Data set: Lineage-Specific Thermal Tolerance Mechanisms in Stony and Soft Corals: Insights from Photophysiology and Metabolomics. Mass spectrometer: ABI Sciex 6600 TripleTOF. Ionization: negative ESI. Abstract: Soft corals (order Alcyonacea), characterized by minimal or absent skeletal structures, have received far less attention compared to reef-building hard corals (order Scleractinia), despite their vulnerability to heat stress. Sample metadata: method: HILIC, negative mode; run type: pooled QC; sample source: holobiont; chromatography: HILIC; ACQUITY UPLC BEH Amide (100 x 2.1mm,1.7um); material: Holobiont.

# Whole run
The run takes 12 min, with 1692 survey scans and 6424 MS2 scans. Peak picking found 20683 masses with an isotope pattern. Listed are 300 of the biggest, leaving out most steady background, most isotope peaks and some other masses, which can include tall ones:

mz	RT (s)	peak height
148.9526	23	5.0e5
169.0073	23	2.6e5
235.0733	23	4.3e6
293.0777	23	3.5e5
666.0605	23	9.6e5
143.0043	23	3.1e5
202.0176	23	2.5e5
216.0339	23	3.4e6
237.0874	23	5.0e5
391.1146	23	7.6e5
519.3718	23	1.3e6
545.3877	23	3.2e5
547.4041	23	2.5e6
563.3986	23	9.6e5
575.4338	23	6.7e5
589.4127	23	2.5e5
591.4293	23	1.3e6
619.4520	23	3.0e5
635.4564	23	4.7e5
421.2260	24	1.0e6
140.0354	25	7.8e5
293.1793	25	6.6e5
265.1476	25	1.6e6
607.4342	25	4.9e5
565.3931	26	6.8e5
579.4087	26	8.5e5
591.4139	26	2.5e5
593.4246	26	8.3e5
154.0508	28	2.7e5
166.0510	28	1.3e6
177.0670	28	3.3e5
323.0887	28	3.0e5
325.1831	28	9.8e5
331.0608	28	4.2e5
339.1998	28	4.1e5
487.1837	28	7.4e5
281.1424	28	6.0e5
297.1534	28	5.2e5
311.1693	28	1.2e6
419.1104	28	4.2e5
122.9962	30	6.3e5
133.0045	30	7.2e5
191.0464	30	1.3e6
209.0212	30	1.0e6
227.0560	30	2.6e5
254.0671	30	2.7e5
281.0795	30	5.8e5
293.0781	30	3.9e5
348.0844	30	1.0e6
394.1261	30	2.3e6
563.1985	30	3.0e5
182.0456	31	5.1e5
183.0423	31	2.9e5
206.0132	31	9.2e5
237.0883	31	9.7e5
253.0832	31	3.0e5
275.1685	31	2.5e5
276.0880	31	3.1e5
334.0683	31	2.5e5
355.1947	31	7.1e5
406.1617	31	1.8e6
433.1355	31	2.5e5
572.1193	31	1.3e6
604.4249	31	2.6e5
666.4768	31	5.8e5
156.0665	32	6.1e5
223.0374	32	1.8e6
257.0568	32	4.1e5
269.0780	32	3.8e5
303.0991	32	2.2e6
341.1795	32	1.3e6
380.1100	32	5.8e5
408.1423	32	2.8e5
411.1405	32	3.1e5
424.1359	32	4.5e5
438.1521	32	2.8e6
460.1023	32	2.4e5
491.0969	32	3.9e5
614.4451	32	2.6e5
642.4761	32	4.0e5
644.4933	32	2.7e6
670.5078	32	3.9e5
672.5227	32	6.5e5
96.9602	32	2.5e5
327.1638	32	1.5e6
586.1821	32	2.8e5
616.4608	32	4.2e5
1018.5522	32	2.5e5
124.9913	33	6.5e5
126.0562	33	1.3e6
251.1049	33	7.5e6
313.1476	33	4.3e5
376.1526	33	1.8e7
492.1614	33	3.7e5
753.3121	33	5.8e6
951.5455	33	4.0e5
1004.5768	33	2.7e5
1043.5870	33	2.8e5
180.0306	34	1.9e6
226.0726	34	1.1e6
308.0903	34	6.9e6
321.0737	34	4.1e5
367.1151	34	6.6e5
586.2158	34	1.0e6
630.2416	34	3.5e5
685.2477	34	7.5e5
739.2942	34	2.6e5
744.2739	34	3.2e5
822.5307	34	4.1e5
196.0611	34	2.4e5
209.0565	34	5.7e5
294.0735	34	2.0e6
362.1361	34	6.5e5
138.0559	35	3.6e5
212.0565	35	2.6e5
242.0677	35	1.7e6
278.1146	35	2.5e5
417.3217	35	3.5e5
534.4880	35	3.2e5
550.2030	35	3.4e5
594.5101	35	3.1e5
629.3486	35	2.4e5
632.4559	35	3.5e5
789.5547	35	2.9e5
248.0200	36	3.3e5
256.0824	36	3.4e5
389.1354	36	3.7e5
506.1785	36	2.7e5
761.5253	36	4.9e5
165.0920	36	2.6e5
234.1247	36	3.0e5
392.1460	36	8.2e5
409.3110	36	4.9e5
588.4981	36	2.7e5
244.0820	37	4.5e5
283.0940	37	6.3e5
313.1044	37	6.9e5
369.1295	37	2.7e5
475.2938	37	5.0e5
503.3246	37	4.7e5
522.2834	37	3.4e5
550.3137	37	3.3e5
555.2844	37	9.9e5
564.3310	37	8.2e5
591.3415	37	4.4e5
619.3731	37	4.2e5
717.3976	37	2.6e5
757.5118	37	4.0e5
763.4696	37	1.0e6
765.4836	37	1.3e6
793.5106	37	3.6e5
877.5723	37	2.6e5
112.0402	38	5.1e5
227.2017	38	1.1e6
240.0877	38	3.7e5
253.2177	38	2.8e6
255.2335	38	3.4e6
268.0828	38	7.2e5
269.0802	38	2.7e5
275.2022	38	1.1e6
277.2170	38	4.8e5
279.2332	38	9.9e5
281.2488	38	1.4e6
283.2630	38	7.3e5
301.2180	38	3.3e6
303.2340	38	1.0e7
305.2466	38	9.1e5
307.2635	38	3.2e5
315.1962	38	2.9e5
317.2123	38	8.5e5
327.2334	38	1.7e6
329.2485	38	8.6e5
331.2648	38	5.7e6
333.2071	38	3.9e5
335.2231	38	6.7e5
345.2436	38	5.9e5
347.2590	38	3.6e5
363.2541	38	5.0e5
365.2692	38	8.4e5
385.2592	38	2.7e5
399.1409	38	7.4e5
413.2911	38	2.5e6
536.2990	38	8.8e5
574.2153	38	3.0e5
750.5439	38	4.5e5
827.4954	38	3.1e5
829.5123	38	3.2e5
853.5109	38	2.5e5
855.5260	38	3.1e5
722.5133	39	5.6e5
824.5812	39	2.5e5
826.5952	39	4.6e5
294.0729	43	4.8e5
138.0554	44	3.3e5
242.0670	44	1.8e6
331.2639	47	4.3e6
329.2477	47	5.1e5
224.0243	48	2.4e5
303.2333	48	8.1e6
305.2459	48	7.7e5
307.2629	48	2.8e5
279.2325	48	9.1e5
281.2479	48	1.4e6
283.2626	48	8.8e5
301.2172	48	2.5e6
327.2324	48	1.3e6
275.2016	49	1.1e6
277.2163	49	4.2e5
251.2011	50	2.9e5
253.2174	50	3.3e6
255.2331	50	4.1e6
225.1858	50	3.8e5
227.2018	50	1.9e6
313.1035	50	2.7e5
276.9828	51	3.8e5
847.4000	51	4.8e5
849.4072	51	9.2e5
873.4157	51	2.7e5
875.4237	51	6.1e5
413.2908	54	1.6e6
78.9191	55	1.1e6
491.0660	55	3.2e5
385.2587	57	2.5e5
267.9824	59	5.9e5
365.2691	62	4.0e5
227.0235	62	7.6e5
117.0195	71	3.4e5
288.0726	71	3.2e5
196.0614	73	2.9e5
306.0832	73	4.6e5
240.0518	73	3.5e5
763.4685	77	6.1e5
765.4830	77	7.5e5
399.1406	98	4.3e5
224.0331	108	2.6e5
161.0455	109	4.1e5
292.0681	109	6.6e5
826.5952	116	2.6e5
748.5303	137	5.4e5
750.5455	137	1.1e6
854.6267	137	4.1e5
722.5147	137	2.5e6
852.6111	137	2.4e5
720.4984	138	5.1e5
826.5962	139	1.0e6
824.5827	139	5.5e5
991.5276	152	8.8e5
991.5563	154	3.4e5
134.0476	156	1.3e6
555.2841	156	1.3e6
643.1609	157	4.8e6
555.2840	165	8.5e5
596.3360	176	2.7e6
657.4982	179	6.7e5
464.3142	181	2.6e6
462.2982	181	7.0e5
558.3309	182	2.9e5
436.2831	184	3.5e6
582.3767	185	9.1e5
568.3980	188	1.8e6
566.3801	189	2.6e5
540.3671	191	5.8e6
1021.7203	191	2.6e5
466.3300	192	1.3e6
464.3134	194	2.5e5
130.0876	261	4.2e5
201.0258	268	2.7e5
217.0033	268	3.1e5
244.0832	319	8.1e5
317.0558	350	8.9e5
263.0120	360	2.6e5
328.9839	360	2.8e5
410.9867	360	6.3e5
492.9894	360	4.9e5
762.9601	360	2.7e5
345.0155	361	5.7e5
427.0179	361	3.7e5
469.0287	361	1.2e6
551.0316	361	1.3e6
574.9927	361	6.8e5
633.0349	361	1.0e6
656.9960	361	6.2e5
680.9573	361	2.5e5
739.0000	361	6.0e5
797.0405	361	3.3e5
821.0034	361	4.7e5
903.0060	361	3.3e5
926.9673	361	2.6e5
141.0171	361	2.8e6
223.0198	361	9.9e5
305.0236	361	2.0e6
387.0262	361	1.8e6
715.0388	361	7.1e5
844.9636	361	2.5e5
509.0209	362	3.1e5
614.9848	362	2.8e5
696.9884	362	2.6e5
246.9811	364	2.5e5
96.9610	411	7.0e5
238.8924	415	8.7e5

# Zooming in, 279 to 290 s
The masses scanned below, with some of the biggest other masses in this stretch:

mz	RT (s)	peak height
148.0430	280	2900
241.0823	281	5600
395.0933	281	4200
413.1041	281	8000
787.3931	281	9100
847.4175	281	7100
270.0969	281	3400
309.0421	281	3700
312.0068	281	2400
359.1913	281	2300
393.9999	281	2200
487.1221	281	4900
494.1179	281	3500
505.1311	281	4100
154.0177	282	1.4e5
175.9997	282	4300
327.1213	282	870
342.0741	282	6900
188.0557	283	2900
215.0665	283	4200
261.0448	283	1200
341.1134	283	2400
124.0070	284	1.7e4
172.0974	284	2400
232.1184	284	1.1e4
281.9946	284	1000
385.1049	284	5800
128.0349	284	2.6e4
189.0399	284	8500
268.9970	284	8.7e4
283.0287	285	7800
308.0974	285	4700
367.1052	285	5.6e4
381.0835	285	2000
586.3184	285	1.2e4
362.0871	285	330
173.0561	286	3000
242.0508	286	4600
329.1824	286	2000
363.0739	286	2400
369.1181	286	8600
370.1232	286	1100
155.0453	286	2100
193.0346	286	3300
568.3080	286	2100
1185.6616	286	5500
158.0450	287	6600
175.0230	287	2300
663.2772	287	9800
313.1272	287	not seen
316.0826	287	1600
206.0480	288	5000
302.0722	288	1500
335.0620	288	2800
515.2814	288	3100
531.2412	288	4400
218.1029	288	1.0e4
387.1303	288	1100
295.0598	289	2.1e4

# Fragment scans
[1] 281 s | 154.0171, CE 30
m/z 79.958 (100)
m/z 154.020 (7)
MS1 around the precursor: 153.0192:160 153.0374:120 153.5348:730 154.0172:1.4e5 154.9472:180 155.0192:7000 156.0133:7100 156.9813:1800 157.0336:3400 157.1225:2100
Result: C3H8NO4S-; most likely C3H9NO4S as [M-H]-. No structure assigned. Confidence 1.00. Class: Organic sulfonic acids and derivatives.

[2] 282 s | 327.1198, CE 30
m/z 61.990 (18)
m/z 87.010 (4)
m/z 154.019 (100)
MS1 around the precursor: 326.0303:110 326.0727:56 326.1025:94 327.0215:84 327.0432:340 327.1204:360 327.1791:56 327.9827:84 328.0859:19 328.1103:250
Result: Ion formula probably C11H23N2O7S-. This ion alone may not settle the call. Confidence 0.73. The spectrum may be mixed.
Peaks: m/z 154.019 C3H8NO4S- (C8H15NO3 lost)

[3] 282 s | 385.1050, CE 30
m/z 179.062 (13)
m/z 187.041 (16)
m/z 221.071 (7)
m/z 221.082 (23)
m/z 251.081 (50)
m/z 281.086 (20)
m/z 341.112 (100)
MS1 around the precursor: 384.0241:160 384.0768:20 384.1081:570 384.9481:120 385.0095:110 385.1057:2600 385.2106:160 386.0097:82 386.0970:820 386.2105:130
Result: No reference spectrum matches. Candidate ion formulas, none certain: C20H21N2O2S2-, score 0.20. Mass differences fit CO2 to 341.112.

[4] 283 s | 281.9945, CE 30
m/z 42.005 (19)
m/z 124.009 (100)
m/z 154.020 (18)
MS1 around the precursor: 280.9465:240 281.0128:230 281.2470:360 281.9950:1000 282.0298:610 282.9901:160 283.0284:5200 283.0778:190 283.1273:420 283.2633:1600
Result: Ion formula probably C7H10NO7P2-.

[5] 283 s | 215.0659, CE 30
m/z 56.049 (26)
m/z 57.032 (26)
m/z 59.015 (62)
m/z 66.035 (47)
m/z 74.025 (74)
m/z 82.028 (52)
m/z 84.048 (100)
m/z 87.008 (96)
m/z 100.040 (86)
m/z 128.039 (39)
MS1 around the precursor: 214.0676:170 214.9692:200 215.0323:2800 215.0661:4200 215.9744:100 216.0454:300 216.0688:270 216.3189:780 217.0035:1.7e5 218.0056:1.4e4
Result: Ion formula probably C8H11N2O5-. Confidence 0.50.
Peaks: m/z 56.049 C3H6N- (C5H5NO5 lost); m/z 59.015 C2H3O2- (C6H8N2O3 lost); m/z 66.035 C4H4N- (C4H7NO5 lost); m/z 74.025 C2H4NO2- (C6H7NO3 lost); m/z 82.028 C4H4NO- (C4H7NO4 lost); m/z 87.008 C3H3O3- (C5H8N2O2 lost); m/z 100.040 C4H6NO2- (C4H5NO3 lost)

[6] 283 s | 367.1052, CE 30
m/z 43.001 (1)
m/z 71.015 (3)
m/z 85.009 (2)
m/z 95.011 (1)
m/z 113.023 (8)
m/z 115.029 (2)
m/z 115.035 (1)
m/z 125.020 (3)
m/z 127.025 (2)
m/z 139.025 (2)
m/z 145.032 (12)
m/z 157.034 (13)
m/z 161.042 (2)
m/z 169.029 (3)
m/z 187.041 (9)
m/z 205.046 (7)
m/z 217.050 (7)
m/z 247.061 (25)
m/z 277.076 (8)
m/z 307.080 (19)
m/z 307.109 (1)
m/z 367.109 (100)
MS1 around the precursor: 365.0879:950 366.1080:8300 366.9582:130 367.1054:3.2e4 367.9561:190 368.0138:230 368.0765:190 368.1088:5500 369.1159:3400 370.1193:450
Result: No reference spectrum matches. No confident formula. Mass differences fit C6H12O6 to 187.041. Small ions: 71.015 C3H3O2-.

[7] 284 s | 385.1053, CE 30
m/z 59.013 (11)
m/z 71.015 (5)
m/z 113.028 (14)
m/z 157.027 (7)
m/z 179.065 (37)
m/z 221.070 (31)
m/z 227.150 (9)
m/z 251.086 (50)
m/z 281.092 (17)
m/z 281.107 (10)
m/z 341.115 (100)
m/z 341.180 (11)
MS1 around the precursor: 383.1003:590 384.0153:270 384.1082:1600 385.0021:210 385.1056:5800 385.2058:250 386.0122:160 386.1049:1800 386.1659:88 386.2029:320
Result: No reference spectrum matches. No confident formula. Mass differences fit CO2 to 341.115. Small ions: 59.013 C2H3O2-.

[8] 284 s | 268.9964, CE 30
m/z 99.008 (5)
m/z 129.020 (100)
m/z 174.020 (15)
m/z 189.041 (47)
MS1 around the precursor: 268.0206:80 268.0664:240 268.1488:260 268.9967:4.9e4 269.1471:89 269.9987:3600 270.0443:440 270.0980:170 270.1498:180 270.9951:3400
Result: C7H9O9S-; most likely C7H10O9S as [M-H]-. No structure assigned. Confidence 0.74.
Possible structures for C7H10O9S [M-H]- (probability): COC1=C(OS(=O)(=O)O)C(=O)OC1C(O)CO (in silico) 0.13; COC1=C(OS(=O)(=O)O)C(C(O)CO)OC1=O (in silico) 0.08; none of these 0.79
Peaks: m/z 99.008 C4H3O3- (C3H6O6S lost); m/z 129.020 C5H5O4- (C2H4O5S lost); m/z 189.041 C7H9O6- (SO3 lost)

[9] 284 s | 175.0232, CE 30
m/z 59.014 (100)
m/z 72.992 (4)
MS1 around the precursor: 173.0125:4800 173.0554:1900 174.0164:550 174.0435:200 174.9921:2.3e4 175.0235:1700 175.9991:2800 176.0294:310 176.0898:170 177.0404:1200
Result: Ion formula C6H7O6-; adduct and structure open. Confidence 0.99.
Peaks: m/z 59.014 C2H3O2- (C4H4O4 lost); m/z 72.992 C2HO3- (C4H6O3 lost)

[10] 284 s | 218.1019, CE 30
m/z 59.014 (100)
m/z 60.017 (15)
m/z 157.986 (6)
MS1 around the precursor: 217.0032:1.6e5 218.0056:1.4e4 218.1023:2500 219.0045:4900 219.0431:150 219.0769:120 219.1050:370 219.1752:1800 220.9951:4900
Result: Ion formula C9H16NO5-; adduct and structure open. Confidence 0.98.
Peaks: m/z 59.014 C2H3O2- (C7H13NO3 lost)

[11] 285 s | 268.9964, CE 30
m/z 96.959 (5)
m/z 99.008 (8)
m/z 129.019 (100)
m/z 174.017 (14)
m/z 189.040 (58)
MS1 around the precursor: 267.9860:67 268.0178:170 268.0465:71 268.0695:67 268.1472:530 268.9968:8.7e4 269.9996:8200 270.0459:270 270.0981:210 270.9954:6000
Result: C7H9O9S-; most likely C7H10O9S as [M-H]-. No structure assigned. Confidence 0.74.
Possible structures for C7H10O9S [M-H]- (probability): COC1=C(OS(=O)(=O)O)C(=O)OC1C(O)CO (in silico) 0.13; COC1=C(OS(=O)(=O)O)C(C(O)CO)OC1=O (in silico) 0.08; none of these 0.79
Peaks: m/z 96.959 HO4S- (C7H8O5 lost); m/z 99.008 C4H3O3- (C3H6O6S lost); m/z 129.019 C5H5O4- (C2H4O5S lost); m/z 189.040 C7H9O6- (SO3 lost)

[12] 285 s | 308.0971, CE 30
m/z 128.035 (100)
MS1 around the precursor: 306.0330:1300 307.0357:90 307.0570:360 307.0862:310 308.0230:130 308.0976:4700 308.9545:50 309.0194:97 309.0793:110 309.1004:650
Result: Tentatively NC(CCC(=O)OC1OC(CO)C(O)C(O)C1O)C(=O)O or a related isomer (C11H19NO9, [M-H]-). A better scan would help confirm this. Confidence 0.50.
Possible structures for C11H19NO9 [M-H]- (probability): NC(CCC(=O)OC1OC(CO)C(O)C(O)C1O)C(=O)O 0.30; none of these 0.70
Peaks: m/z 128.035 C5H6NO3- (C6H12O6 lost)

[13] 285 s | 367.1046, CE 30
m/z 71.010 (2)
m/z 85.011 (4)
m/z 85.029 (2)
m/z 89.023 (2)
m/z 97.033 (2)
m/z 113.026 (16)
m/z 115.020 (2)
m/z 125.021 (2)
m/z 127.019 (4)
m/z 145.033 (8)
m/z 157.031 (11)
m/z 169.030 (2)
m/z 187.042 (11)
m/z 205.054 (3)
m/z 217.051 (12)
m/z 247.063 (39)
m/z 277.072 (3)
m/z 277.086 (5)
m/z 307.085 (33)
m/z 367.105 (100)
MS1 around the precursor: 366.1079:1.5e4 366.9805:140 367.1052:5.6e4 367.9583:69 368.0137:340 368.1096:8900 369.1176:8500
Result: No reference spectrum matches. No confident formula. Mass differences fit C2H4O2 to 307.085, C6H12O6 to 187.042. Small ions: 113.026 C5H5O3-, 89.023 C3H5O3-.

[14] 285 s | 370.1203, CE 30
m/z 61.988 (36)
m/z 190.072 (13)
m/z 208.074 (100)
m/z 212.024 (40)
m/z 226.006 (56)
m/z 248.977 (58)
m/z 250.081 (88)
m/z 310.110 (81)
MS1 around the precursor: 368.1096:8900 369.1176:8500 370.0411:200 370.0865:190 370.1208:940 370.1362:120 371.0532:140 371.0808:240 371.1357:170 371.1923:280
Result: Ion formula probably C17H21O9-. What was isolated is the M+1 isotope of that ion.

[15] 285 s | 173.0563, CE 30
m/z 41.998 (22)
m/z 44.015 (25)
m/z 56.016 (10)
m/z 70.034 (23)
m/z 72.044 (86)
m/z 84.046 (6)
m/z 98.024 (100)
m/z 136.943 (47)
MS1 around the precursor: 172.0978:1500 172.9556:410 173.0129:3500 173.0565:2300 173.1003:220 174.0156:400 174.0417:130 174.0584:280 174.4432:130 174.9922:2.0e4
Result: C6H9N2O4-; most likely C6H10N2O4 as [M-H]-. No structure assigned. Confidence 0.89. The spectrum may be mixed.
Possible structures for C6H10N2O4 [M-H]- (probability): 4-(methylcarbamoylamino)-4-oxobutanoic acid, CNC(=O)NC(=O)CCC(=O)O 0.30; O=CNCNC(=O)CCC(=O)O (in silico) 0.04; none of these 0.66
Peaks: m/z 41.998 CNO- (C5H9NO3 lost); m/z 44.015 CH2NO- (C5H7NO3 lost); m/z 72.044 C3H6NO- (C3H3NO3 lost); m/z 84.046 C4H6NO- (C2H3NO3 lost); m/z 98.024 C4H4NO2- (C2H5NO2 lost)

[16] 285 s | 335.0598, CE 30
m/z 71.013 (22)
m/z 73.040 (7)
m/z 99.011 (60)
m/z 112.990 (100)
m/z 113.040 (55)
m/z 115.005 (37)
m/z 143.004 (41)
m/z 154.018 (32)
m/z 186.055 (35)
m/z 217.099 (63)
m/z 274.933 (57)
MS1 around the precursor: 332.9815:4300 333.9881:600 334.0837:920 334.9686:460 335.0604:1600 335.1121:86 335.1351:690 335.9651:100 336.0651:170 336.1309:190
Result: Ion formula probably C12H15O11-. A better scan would help confirm this. Some main peaks are unassigned, so the spectrum may be mixed.

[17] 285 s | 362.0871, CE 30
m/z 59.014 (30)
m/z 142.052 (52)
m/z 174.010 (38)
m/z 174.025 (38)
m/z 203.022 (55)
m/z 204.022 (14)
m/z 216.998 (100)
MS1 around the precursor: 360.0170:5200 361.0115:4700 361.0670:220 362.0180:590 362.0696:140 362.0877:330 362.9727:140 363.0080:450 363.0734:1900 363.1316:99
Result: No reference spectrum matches. Candidate ion formulas, none certain: C17H16NO8-, score 0.61. The first would be C17H17NO8 as [M-H]-. Under C17H16NO8-: fragment formulas: 216.998 C7H5O8-, 174.025 C2H8NO8-, 142.052 C6H8NO3-, 59.014 C2H3O2-. The spectrum may be mixed.

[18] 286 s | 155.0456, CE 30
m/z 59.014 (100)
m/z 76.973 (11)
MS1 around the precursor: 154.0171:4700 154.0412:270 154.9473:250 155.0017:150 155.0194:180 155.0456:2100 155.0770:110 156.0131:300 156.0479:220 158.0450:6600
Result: Ion formula C6H7N2O3-; adduct and structure open. This ion alone may not settle the call. Confidence 0.92.
Peaks: m/z 59.014 C2H3O2- (C4H4N2O lost)

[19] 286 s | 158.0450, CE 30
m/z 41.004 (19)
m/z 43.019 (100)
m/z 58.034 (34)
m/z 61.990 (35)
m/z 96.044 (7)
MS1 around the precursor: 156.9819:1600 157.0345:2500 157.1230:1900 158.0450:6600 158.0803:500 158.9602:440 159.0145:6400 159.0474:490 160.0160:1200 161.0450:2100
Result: Ion formula C6H8NO4-; adduct and structure open. Confidence 0.99.
Peaks: m/z 41.004 C2HO- (C4H7NO3 lost); m/z 43.019 C2H3O- (C4H5NO3 lost); m/z 96.044 C5H6NO- (CH2O3 lost)

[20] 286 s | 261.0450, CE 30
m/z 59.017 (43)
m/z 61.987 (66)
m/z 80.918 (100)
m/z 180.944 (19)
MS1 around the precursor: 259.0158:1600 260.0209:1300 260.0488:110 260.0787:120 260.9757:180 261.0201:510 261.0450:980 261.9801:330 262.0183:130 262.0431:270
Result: Reads as inorganic or metal-containing ion. Confidence 0.80.

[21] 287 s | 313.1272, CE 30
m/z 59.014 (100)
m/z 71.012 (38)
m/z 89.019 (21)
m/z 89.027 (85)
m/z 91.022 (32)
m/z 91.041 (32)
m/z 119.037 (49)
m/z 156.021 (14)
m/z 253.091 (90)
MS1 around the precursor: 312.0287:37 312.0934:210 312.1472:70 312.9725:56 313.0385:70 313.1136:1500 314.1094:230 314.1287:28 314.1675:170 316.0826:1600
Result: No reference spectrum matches. No confident formula. Small ions: 59.014 C2H3O2-.

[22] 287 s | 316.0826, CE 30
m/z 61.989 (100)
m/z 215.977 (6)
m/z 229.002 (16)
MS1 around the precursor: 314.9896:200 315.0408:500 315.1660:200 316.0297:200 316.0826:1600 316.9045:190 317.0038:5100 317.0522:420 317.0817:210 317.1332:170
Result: Ion formula probably C16H14NO6-. Confidence 0.52.

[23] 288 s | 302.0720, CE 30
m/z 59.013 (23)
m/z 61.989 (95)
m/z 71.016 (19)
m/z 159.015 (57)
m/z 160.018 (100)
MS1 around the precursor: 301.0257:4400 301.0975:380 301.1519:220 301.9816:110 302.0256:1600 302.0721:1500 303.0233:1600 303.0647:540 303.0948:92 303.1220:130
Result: Ion formula probably C8H16NO11-. This ion alone may not settle the call. Confidence 0.57. The spectrum may be mixed.
Peaks: m/z 59.013 C2H3O2-

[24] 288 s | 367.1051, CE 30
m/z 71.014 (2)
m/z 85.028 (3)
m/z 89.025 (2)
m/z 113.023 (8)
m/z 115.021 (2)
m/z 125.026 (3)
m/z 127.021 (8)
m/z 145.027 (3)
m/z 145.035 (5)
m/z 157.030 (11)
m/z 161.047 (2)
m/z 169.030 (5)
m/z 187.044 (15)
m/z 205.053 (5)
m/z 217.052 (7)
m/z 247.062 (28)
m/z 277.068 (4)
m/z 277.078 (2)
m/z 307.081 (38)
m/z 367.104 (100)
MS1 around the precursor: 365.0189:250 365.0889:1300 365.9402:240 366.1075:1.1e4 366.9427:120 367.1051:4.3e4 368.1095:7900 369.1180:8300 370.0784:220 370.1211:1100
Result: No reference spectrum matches. No confident formula. Mass differences fit C2H4O2 to 307.081, C6H10O5 to 205.053, C6H12O6 to 187.044. Small ions: 71.014 C3H3O2-.

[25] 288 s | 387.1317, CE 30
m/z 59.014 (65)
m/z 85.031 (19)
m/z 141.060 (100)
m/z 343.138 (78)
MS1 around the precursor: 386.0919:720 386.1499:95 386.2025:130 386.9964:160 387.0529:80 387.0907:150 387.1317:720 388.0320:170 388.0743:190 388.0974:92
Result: Ion formula probably C17H23O10-. This ion alone may not settle the call. Confidence 0.81.
Peaks: m/z 59.014 C2H3O2-; m/z 85.031 C4H5O2-; m/z 343.138 C16H23O8- (CO2 lost)

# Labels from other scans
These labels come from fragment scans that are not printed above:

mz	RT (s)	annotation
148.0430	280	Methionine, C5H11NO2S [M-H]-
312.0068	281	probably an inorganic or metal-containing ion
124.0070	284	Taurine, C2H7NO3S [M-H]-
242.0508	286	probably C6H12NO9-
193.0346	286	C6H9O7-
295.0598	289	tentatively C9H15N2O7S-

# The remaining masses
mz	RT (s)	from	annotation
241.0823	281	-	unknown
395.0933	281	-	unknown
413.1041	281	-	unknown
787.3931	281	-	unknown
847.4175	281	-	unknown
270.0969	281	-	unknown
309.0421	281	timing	probably [2M-H]- of the molecule that gives 154.0177 (C3H9NO4S)
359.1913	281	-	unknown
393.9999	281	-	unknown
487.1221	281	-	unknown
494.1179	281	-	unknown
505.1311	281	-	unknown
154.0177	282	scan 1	probably C3H9NO4S [M-H]-
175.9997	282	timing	probably [M+Na-2H]- of the molecule that gives 154.0177 (C3H9NO4S)
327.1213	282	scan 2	tentatively C11H23N2O7S- (the spectrum may be mixed)
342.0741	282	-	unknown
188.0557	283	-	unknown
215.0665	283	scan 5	tentatively C8H11N2O5-
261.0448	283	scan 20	probably an inorganic or metal-containing ion
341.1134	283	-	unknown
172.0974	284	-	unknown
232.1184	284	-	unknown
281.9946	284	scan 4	tentatively C7H10NO7P2-
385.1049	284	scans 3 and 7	unknown
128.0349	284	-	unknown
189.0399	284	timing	probably an in-source fragment of the molecule that gives 268.9970 (C7H10O9S)
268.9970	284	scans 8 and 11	probably C7H10O9S [M-H]-
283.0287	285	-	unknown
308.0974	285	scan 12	tentatively NC(CCC(=O)OC1OC(CO)C(O)C(O)C1O)C(=O)O or an isomer, C11H19NO9 [M-H]-
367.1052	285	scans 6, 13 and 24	unknown
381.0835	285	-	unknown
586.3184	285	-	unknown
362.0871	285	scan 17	unknown
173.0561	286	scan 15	probably C6H10N2O4 [M-H]- (the spectrum may be mixed)
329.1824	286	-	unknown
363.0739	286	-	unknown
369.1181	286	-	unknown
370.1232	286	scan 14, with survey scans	probably an isotope peak of 369.1181
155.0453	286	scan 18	probably C6H7N2O3-
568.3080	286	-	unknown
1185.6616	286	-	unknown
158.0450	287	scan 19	C6H8NO4-
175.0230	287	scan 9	C6H7O6-
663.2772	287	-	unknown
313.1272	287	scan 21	unknown
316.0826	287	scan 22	tentatively C16H14NO6-
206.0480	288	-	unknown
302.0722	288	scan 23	tentatively C8H16NO11- (the spectrum may be mixed)
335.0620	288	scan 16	tentatively C12H15O11- (the spectrum may be mixed)
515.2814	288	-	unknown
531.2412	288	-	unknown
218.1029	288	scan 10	C9H16NO5-
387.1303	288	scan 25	tentatively C17H23O10-

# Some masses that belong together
- At 282 s, 3 masses probably come from one molecule, C3H9NO4S: 154.0177 [M-H]-, 175.9997 [M+Na-2H]- and 309.0421 [2M-H]-.
- At 284 s, 2 masses probably come from one molecule, C7H10O9S: 268.9970 [M-H]- and 189.0399 fragment.